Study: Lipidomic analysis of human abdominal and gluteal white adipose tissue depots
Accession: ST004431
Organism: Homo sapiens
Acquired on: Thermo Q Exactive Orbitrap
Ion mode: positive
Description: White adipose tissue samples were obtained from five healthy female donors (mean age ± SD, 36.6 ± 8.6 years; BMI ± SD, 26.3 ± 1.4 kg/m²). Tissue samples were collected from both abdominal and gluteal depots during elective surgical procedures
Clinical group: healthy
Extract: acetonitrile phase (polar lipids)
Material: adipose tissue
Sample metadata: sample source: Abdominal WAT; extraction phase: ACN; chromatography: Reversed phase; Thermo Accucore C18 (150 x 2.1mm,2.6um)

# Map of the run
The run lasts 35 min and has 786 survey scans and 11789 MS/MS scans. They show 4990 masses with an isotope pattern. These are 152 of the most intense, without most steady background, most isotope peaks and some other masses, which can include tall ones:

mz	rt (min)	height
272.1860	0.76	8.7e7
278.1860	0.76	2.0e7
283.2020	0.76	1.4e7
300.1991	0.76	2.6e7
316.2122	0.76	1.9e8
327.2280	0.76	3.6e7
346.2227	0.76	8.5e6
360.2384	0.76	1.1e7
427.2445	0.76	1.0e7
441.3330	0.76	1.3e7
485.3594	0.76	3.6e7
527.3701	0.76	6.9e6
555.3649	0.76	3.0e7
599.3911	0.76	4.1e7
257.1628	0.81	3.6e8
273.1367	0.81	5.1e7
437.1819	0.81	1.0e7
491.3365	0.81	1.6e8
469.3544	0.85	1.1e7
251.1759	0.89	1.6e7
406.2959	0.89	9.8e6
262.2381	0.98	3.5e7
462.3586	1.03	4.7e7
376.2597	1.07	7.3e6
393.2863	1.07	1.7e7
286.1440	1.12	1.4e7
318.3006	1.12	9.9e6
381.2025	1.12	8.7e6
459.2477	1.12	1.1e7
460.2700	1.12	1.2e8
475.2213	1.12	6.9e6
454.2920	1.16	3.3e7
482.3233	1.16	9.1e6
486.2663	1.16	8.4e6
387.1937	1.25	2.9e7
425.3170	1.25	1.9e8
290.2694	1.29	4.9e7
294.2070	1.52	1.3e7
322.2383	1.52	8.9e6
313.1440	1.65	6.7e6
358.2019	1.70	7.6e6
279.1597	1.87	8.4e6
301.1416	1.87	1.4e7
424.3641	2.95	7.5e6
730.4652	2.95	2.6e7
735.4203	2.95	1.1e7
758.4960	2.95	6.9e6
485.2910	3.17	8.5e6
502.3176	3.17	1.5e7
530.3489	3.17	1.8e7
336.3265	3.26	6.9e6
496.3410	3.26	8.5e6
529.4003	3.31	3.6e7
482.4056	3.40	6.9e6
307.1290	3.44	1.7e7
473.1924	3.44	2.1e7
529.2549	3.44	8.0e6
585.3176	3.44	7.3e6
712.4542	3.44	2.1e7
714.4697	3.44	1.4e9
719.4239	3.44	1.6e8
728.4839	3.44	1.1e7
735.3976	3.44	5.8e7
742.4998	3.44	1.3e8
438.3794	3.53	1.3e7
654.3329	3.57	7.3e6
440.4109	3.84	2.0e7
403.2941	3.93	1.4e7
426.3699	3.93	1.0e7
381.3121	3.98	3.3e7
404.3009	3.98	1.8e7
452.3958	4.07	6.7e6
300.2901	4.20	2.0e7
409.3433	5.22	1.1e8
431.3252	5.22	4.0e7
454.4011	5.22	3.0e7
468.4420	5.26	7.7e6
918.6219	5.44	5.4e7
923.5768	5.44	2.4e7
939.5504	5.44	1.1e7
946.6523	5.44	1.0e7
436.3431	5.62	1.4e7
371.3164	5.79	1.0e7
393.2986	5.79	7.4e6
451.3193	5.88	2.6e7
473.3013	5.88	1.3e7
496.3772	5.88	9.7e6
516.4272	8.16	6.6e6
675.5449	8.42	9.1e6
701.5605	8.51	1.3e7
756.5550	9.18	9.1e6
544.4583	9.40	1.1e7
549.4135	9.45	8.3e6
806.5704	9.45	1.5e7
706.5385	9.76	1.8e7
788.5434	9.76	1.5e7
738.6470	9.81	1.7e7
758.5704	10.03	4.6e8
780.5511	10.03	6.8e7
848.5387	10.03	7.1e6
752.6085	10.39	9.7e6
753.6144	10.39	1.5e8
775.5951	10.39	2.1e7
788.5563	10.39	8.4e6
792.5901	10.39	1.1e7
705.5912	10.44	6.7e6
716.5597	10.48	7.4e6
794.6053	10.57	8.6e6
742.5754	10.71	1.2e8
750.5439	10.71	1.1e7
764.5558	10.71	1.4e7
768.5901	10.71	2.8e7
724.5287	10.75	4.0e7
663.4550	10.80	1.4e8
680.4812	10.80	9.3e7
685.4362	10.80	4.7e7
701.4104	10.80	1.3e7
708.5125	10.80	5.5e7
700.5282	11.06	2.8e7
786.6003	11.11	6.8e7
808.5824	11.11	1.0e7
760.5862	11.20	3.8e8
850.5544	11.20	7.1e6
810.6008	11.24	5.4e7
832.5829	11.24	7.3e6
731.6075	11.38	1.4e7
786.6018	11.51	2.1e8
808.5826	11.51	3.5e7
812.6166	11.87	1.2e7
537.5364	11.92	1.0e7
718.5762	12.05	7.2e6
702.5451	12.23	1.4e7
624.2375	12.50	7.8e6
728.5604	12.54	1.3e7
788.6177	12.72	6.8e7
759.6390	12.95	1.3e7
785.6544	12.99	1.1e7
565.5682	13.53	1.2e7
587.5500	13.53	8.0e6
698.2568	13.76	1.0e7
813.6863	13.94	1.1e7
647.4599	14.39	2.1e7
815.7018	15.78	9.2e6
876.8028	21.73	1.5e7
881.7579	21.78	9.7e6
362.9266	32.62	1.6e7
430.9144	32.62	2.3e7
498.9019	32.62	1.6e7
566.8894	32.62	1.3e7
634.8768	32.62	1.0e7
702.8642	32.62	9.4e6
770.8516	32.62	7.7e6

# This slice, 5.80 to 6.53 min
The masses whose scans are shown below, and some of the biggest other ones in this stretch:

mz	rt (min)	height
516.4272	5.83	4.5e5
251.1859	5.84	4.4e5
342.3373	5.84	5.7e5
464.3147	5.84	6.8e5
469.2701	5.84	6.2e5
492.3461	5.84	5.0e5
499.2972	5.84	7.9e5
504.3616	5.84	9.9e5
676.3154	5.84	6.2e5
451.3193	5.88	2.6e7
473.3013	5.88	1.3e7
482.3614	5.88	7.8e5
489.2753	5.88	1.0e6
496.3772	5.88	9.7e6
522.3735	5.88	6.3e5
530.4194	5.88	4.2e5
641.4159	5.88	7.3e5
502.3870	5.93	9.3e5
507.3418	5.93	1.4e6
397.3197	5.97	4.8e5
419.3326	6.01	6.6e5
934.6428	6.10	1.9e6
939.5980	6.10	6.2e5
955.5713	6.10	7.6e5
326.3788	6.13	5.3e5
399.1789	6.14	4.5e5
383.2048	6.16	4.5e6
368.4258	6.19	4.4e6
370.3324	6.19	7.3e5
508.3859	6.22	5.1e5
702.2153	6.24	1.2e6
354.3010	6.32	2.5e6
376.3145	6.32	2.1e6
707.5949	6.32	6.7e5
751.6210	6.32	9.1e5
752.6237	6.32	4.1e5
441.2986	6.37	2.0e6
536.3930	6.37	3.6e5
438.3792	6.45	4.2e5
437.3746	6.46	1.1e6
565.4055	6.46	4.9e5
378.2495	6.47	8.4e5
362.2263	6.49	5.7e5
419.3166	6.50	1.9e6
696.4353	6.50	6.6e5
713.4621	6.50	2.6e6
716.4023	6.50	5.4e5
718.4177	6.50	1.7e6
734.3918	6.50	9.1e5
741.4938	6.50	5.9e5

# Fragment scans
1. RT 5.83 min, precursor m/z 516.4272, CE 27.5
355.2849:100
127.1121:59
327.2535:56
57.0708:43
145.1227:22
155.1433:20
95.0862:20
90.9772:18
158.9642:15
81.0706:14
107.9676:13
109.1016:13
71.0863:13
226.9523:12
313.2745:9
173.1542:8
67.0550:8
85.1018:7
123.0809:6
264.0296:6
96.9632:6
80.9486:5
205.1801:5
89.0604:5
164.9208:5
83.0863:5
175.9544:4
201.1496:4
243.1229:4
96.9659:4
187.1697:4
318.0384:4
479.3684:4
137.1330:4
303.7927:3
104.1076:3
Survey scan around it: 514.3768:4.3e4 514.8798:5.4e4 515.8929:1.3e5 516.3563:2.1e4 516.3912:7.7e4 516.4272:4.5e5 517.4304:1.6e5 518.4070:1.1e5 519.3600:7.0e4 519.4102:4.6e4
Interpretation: C29H58NO6+; most likely C29H54O6 as [M+NH4]+. No structure assigned. Likely class: Glycerolipids.
Annotated peaks: 57.0708 = C4H9+; 67.0550 = C5H7+; 71.0863 = C5H11+; 81.0706 = C6H9+; 83.0863 = C6H11+; 85.1018 = C6H13+; 95.0862 = C7H11+; 109.1016 = C8H13+; 123.0809 = C8H11O+; 127.1121 = C8H15O+; 145.1227 = C8H17O2+; 155.1433 = C10H19O+; 173.1542 = C10H21O2+; 201.1496 = C11H21O3+; 205.1801 = C11H25O3+; 243.1229 = C12H19O5+; 313.2745 = C19H37O3+; 327.2535 = C19H35O4+; 355.2849 = C21H39O4+

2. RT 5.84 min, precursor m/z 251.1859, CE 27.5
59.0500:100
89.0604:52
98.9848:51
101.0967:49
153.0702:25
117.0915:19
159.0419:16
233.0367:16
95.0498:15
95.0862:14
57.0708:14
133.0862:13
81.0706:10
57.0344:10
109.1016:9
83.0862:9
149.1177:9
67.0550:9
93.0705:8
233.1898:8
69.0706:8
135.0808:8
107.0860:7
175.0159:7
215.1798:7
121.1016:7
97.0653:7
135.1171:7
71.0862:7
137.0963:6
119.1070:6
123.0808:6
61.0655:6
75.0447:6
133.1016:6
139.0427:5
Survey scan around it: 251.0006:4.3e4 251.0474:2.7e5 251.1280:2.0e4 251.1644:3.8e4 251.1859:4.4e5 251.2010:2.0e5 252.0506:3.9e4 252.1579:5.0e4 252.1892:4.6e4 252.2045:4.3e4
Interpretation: C12H27O5+; most likely C12H26O5 as [M+H]+. No structure assigned.
Annotated peaks: 57.0344 = C3H5O+; 57.0708 = C4H9+; 59.0500 = C3H7O+; 61.0655 = C3H9O+; 67.0550 = C5H7+; 69.0706 = C5H9+; 71.0862 = C5H11+; 75.0447 = C3H7O2+; 81.0706 = C6H9+; 83.0862 = C6H11+; 89.0604 = C4H9O2+; 93.0705 = C7H9+; 95.0498 = C6H7O+; 95.0862 = C7H11+; 97.0653 = C6H9O+; 101.0967 = C6H13O+; 107.0860 = C8H11+; 109.1016 = C8H13+; 117.0915 = C6H13O2+; 119.1070 = C6H15O2+; 121.1016 = C9H13+; 123.0808 = C8H11O+; 133.0862 = C6H13O3+; 133.1016 = C10H13+; 135.0808 = C9H11O+; 135.1171 = C10H15+; 137.0963 = C9H13O+; 149.1177 = C7H17O3+

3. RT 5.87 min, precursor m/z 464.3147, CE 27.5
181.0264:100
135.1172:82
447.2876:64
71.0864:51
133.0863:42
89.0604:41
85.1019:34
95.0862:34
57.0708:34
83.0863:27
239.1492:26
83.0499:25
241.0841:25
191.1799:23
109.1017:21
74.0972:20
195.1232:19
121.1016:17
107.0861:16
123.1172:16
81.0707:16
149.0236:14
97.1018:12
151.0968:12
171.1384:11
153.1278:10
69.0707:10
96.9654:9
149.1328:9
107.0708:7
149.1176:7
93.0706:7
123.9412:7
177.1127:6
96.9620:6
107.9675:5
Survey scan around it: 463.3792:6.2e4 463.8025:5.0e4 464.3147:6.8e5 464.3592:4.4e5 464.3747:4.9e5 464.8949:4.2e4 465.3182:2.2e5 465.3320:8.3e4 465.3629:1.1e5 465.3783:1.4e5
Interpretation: Ranked ion formulas (unconfirmed): C23H47NO6P+, score 0.89. Assuming C23H47NO6P+: fragment formulas: 447.2876 C23H44O6P+, 241.0841 C8H18O6P+, 191.1799 C14H23+, 181.0264 C5H10O5P+, 171.1384 C10H19O2+, 153.1278 C10H17O+, 149.1328 C11H17+, 149.1176 C7H17O3+, 149.0236 C8H5O3+, 135.1172 C10H15+, 123.1172 C9H15+, 121.1016 C9H13+, 109.1017 C8H13+, 107.0861 C8H11+, 107.0708 C4H11O3+, 97.1018 C7H13+, 95.0862 C7H11+, 93.0706 C7H9+, 85.1019 C6H13+, 83.0863 C6H11+, 83.0499 C5H7O+, 81.0707 C6H9+, 74.0972 C4H12N+, 71.0864 C5H11+, 69.0707 C5H9+, 57.0708 C4H9+. The spectrum may be mixed.

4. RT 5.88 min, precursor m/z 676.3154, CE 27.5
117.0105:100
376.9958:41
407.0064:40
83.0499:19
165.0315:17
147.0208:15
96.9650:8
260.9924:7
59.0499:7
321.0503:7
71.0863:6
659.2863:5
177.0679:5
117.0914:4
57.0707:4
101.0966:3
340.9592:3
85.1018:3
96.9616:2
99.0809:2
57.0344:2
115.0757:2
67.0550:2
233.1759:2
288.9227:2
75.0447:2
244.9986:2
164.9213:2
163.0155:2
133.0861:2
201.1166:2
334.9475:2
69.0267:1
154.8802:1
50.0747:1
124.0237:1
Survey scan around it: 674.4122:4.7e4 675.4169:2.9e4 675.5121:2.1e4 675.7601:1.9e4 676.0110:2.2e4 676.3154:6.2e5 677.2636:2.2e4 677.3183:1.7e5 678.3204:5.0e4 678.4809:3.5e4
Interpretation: Fragments with one fitting formula: 83.0499 C5H7O+, 71.0863 C5H11+, 59.0499 C3H7O+.

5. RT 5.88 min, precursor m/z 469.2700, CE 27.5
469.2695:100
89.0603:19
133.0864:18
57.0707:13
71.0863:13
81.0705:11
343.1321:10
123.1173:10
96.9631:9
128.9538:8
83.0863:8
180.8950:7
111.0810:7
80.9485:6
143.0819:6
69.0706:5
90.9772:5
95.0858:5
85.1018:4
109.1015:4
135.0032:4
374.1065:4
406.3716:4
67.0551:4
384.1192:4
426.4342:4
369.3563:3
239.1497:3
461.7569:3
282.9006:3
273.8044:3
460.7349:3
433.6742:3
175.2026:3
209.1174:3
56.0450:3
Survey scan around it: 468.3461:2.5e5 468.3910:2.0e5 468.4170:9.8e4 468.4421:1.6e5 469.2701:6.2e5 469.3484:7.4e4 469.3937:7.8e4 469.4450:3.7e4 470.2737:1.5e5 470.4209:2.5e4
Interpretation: Fragments with one fitting formula: 143.0819 C6H11N2O2+, 133.0864 C6H13O3+, 123.1173 C9H15+, 111.0810 C7H11O+, 109.1015 C8H13+, 95.0858 C7H11+, 89.0603 C4H9O2+, 85.1018 C6H13+, 83.0863 C6H11+, 81.0705 C6H9+, 71.0863 C5H11+, 69.0706 C5H9+, 57.0707 C4H9+. Commonly read as 133.0864 (polyethylene glycol unit), 89.0603 (polyethylene glycol unit), though other structures fit.

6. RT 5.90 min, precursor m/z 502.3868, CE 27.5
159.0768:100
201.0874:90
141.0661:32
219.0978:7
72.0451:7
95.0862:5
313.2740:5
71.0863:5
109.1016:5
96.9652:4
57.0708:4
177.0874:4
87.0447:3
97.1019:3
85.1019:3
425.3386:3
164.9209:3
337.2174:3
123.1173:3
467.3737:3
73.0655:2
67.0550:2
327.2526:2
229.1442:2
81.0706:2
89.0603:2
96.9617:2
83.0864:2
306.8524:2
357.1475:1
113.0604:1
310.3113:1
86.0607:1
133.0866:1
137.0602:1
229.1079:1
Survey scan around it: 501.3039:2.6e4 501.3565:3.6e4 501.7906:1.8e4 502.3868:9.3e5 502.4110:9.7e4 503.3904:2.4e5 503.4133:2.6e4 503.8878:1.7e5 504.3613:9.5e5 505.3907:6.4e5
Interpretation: Ranked ion formulas (unconfirmed): C26H52N3O6+, score 0.10. Fragments with one fitting formula: 159.0768 C6H11N2O3+, 141.0661 C6H9N2O2+, 95.0862 C7H11+, 72.0451 C3H6NO+.

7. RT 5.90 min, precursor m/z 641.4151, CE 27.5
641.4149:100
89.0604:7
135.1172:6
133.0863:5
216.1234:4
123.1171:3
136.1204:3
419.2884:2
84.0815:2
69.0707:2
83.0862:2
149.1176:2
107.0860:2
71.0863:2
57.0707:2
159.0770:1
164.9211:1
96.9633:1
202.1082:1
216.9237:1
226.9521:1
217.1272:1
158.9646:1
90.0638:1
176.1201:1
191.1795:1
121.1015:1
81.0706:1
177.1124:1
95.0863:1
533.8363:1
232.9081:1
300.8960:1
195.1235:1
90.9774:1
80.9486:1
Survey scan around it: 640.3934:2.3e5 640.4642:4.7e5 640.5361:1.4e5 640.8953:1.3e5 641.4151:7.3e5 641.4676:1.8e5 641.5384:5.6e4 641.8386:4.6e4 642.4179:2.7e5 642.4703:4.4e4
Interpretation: Ranked ion formulas (unconfirmed): C35H58N2NaO7+, score 0.13. Fragments with one fitting formula: 159.0770 C6H11N2O3+, 149.1176 C7H17O3+, 135.1172 C10H15+, 133.0863 C6H13O3+, 123.1171 C9H15+, 121.1015 C9H13+, 107.0860 C8H11+, 95.0863 C7H11+, 89.0604 C4H9O2+, 84.0815 C5H10N+, 83.0862 C6H11+, 81.0706 C6H9+, 71.0863 C5H11+, 69.0707 C5H9+. Commonly read as 133.0863 (polyethylene glycol unit), 89.0604 (polyethylene glycol unit), 84.0815 (lysine or pipecolate immonium), though other structures fit.

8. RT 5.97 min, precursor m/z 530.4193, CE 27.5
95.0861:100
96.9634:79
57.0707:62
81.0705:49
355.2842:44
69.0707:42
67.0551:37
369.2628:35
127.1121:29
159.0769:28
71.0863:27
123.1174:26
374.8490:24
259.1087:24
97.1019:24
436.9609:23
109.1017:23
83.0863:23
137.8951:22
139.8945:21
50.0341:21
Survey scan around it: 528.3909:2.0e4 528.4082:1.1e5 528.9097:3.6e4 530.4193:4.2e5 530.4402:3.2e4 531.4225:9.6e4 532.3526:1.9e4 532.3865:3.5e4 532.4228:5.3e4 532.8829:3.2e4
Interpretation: Fragments with one fitting formula: 159.0769 C6H11N2O3+, 127.1121 C8H15O+, 123.1174 C9H15+, 109.1017 C8H13+, 97.1019 C7H13+, 95.0861 C7H11+, 83.0863 C6H11+, 81.0705 C6H9+, 71.0863 C5H11+, 69.0707 C5H9+, 67.0551 C5H7+.

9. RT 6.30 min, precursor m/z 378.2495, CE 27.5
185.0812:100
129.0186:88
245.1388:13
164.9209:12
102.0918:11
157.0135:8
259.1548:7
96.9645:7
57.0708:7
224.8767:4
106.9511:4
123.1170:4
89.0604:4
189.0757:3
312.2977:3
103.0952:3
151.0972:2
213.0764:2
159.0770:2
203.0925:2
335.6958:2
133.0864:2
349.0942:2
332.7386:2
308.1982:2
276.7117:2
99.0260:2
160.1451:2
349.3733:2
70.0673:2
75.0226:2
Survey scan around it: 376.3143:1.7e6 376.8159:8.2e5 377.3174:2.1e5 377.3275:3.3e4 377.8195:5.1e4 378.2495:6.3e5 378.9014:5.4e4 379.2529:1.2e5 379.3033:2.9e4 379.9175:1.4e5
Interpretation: Likely Tributyl citrate, CCCCOC(=O)CC(O)(CC(=O)OCCCC)C(=O)OCCCC (C18H32O7, [M+NH4]+). Likely class: Carboxylic acids and derivatives.
Annotated peaks: 57.0708 = C4H9+ (piece *CCCC); 129.0186 = C5H5O4+; 157.0135 = C6H5O5+; 185.0812 = C9H13O4+; 245.1388 = C12H21O5+ (piece *C(O)(CC(=O)OCCCC)C(=O)OCCCC); 259.1548 = C13H23O5+
Candidates for C18H32O7 [M+NH4]+, with the chance of each: Tributyl citrate, CCCCOC(=O)CC(O)(CC(=O)OCCCC)C(=O)OCCCC, p=0.72; tris(2-methylpropyl) 2-hydroxypropane-1,2,3-tricarboxylate, CC(C)COC(=O)CC(O)(CC(=O)OCC(C)C)C(=O)OCC(C)C, p=0.05; dibutyl 2-(1-butylperoxyethenyl)-2-hydroxybutanedioate, C=C(OOCCCC)C(O)(CC(=O)OCCCC)C(=O)OCCCC, p=0.03; other, p=0.20

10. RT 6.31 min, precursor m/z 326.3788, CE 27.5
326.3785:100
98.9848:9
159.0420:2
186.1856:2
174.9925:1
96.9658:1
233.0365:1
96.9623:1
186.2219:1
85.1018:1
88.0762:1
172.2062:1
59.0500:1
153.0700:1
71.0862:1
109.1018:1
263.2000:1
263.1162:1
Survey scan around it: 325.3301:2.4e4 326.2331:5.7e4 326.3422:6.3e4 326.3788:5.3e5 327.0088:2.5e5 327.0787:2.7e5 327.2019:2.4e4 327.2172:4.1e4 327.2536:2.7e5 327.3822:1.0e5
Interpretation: Best ion formula, uncertain: C22H48N+.

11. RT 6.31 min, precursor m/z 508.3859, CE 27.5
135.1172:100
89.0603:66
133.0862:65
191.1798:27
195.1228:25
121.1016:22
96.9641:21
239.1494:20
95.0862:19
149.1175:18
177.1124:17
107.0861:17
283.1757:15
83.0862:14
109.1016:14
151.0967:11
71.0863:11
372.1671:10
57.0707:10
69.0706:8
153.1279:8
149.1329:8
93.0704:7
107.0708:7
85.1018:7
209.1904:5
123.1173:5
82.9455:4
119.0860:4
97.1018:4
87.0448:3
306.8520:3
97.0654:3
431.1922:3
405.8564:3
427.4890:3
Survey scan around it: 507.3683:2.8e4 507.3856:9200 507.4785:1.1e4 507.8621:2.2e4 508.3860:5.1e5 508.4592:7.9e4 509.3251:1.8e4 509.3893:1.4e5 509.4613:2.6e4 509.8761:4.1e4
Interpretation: C26H54NO8+; most likely C26H50O8 as [M+NH4]+. No structure assigned.
Annotated peaks: 57.0707 = C4H9+; 69.0706 = C5H9+; 71.0863 = C5H11+; 83.0862 = C6H11+; 85.1018 = C6H13+; 89.0603 = C4H9O2+; 93.0704 = C7H9+; 95.0862 = C7H11+; 107.0708 = C4H11O3+; 107.0861 = C8H11+; 109.1016 = C8H13+; 121.1016 = C9H13+; 123.1173 = C9H15+; 133.0862 = C6H13O3+; 135.1172 = C10H15+; 149.1175 = C7H17O3+; 149.1329 = C11H17+; 151.0967 = C6H15O4+; 153.1279 = C10H17O+; 177.1124 = C8H17O4+; 191.1798 = C14H23+; 195.1228 = C8H19O5+; 209.1904 = C14H25O+; 239.1494 = C10H23O6+; 283.1757 = C12H27O7+

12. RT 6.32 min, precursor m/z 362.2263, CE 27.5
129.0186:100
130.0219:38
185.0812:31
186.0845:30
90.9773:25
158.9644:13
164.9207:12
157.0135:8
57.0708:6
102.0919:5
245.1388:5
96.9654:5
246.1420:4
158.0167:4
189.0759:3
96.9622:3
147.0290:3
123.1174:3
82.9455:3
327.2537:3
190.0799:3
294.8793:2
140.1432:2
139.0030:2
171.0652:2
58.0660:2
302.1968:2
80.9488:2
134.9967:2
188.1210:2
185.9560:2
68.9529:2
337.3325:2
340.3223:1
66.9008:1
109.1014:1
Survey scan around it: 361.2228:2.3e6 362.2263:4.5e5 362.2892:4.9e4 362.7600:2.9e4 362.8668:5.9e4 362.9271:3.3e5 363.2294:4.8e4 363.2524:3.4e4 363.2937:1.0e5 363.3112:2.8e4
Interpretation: Likely Tributyl citrate, CCCCOC(=O)CC(O)(CC(=O)OCCCC)C(=O)OCCCC (C18H32O7, [M+H]+). Likely class: Carboxylic acids and derivatives. What was isolated is the M+1 isotope of that ion.

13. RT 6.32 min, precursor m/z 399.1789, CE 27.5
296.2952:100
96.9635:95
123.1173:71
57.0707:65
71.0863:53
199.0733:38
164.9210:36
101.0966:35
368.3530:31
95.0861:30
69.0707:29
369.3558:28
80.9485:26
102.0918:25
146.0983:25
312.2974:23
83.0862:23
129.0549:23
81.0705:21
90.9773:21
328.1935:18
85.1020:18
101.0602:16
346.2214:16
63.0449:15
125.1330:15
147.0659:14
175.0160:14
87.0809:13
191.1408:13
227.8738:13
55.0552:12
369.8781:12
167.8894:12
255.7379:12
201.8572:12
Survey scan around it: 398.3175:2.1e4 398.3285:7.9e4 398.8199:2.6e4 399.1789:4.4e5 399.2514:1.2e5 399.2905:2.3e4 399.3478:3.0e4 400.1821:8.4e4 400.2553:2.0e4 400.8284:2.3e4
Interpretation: Ion formula C18H32KO7+; adduct and structure open. This ion alone may not settle the call.

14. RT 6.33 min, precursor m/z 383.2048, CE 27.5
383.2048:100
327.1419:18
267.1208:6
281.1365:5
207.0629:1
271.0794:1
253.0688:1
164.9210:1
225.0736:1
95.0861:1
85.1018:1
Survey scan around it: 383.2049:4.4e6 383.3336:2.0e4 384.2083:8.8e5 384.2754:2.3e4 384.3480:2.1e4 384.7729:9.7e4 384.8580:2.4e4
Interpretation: Likely Tributyl citrate, CCCCOC(=O)CC(O)(CC(=O)OCCCC)C(=O)OCCCC (C18H32O7, [M+Na]+). Likely class: Carboxylic acids and derivatives.
Annotated peaks: 207.0629 = C9H12NaO4+; 253.0688 = C10H14NaO6+; 267.1208 = C12H20NaO5+; 271.0794 = C10H16NaO7+; 281.1365 = C13H22NaO5+; 327.1419 = C14H24NaO7+ loss of C4H8; 383.2048 = C18H32NaO7+ precursor
Candidates for C18H32O7 [M+Na]+, with the chance of each: Tributyl citrate, CCCCOC(=O)CC(O)(CC(=O)OCCCC)C(=O)OCCCC, p=0.89; tris(2-methylpropyl) 2-hydroxypropane-1,2,3-tricarboxylate, CC(C)COC(=O)CC(O)(CC(=O)OCC(C)C)C(=O)OCC(C)C, p=0.06; other, p=0.05

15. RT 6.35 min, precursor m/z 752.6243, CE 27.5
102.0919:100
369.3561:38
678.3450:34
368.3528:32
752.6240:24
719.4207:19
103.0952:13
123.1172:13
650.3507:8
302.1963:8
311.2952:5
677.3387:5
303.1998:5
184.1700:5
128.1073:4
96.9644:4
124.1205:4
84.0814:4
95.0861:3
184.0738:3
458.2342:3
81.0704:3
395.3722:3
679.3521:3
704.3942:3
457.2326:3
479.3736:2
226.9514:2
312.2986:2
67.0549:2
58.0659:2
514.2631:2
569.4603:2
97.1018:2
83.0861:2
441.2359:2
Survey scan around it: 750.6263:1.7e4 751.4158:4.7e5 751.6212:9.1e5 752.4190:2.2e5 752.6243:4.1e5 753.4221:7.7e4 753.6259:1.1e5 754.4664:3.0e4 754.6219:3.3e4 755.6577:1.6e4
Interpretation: Fragments with one fitting formula: 123.1172 C9H15+, 102.0919 C5H12NO+.

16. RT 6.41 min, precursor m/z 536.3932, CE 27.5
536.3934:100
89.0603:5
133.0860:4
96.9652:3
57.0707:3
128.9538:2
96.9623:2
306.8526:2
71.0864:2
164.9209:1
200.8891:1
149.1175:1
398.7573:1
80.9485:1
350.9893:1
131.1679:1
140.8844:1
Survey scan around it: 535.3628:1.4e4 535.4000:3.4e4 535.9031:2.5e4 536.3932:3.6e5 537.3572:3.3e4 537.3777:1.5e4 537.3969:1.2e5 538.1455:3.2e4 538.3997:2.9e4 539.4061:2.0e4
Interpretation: Fragments with one fitting formula: 149.1175 C7H17O3+, 133.0860 C6H13O3+, 89.0603 C4H9O2+, 71.0864 C5H11+, 57.0707 C4H9+. Commonly read as 133.0860 (polyethylene glycol unit), 89.0603 (polyethylene glycol unit), though other structures fit.

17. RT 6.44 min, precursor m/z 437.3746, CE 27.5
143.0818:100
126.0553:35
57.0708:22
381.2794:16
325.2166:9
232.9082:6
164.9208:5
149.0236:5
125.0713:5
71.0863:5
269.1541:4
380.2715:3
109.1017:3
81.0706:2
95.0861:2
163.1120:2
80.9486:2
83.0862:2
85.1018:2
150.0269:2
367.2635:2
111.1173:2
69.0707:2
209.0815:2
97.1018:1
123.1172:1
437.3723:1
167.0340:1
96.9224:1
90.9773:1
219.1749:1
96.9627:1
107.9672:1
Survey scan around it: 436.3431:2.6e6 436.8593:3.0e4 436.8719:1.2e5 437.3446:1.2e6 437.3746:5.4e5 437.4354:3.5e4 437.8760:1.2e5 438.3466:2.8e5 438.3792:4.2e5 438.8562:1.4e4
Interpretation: Fragments with one fitting formula: 143.0818 C6H11N2O2+, 126.0553 C6H8NO2+. The spectrum may be mixed.

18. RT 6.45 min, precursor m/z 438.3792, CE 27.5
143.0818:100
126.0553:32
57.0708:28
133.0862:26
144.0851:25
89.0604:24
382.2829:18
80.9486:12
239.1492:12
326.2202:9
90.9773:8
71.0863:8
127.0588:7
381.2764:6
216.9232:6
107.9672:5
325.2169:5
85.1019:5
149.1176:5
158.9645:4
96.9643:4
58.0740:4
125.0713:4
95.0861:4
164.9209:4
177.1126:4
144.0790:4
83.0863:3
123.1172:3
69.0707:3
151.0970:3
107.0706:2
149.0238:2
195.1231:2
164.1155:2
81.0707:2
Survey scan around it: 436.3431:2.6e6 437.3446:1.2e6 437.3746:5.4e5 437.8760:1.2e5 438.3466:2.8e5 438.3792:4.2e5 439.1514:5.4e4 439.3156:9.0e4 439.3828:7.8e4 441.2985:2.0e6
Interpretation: Ion formula C23H52NO6+; adduct and structure open. A better scan would help confirm this.

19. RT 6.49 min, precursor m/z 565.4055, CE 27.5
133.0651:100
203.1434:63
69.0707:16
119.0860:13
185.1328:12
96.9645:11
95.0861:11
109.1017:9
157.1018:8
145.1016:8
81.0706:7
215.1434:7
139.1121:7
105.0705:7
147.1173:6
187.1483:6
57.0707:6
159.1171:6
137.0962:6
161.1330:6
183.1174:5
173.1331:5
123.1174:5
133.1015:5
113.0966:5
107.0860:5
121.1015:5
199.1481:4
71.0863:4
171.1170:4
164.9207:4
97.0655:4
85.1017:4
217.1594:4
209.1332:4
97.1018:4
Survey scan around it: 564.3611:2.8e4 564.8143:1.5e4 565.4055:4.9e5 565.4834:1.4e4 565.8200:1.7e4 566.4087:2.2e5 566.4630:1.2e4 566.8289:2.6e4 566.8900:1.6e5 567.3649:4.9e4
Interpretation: C40H52O2, [M+H]+: Canthaxanthin (Euglenanone) or an isomer (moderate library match). CC(C=CC=C(C)C=CC1=C(C)C(=O)CCC1(C)C)=CC=CC=C(C)C=CC=C(C)C=CC1=C(C)C(=O)CCC1(C)C. (Lipids and lipid-like molecules > Prenol lipids).
Annotated peaks: 69.0707 = C5H9+; 81.0706 = C6H9+; 95.0861 = C7H11+; 97.0655 = C6H9O+; 105.0705 = C8H9+; 107.0860 = C8H11+; 109.1017 = C8H13+; 113.0966 = C7H13O+; 119.0860 = C9H11+; 121.1015 = C9H13+; 133.0651 = C9H9O+; 133.1015 = C10H13+; 137.0962 = C9H13O+; 139.1121 = C9H15O+; 145.1016 = C11H13+; 147.1173 = C11H15+; 157.1018 = C12H13+; 159.1171 = C12H15+; 171.1170 = C13H15+; 173.1331 = C13H17+; 183.1174 = C14H15+; 185.1328 = C14H17+; 187.1483 = C14H19+; 199.1481 = C15H19+; 203.1434 = C14H19O+; 209.1332 = C16H17+; 215.1434 = C15H19O+

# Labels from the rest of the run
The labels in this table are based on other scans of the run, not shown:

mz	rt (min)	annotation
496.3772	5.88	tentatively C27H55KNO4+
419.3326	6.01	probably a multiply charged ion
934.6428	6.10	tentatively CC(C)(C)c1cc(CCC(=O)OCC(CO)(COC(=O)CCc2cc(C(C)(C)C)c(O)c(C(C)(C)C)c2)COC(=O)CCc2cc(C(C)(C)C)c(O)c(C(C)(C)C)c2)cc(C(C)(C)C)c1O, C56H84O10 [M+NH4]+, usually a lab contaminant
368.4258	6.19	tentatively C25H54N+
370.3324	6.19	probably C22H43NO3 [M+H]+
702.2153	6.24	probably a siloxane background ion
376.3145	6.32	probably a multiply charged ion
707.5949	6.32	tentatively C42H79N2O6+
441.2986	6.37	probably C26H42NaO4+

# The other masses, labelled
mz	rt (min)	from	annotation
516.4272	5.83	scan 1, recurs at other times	probably C29H54O6 [M+NH4]+ (perhaps background, or a peak's tail)
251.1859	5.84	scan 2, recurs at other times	probably C12H26O5 [M+H]+ (perhaps background, or a peak's tail)
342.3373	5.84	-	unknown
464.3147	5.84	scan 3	unknown
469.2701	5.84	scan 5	unknown
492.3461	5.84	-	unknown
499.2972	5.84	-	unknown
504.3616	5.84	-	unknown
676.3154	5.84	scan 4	unknown
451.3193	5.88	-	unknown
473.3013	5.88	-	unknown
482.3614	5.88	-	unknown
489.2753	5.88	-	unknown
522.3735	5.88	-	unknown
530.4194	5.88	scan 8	unknown
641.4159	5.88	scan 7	unknown
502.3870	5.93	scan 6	unknown
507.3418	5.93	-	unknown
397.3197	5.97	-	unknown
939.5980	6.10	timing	probably [M+Na]+ of the molecule that gives 934.6428 (C56H84O10), usually a lab contaminant
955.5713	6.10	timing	probably [M+K]+ of the molecule that gives 934.6428 (C56H84O10), usually a lab contaminant
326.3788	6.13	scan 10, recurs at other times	tentatively C22H48N+ (perhaps background, or a peak's tail)
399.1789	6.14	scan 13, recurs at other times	probably C18H32KO7+ (perhaps background, or a peak's tail)
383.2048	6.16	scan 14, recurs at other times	likely Tributyl citrate, C18H32O7 [M+Na]+, usually a lab contaminant (perhaps background, or a peak's tail)
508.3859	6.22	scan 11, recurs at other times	probably C26H50O8 [M+NH4]+ (perhaps background, or a peak's tail)
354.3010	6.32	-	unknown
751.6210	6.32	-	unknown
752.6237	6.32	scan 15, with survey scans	probably an isotope peak of 751.6210
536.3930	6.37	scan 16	unknown
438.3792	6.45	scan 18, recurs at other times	probably C23H52NO6+ (perhaps background, or a peak's tail)
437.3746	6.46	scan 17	unknown
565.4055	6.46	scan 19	tentatively Canthaxanthin (Euglenanone) or an isomer, C40H52O2 [M+H]+
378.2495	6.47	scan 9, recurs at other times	likely Tributyl citrate, C18H32O7 [M+NH4]+, usually a lab contaminant (perhaps background, or a peak's tail)
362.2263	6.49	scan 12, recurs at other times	perhaps an isotope peak of C18H33O7+ (perhaps background, or a peak's tail)
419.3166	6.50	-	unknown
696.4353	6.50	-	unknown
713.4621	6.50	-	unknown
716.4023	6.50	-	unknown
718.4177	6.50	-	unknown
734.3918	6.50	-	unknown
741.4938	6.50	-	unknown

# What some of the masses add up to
- At 6.10 min, 3 masses probably come from one molecule, tentatively CC(C)(C)c1cc(CCC(=O)OCC(CO)(COC(=O)CCc2cc(C(C)(C)C)c(O)c(C(C)(C)C)c2)COC(=O)CCc2cc(C(C)(C)C)c(O)c(C(C)(C)C)c2)cc(C(C)(C)C)c1O (C56H84O10), usually a lab contaminant: 934.6428 [M+NH4]+, 939.5980 [M+Na]+ and 955.5713 [M+K]+.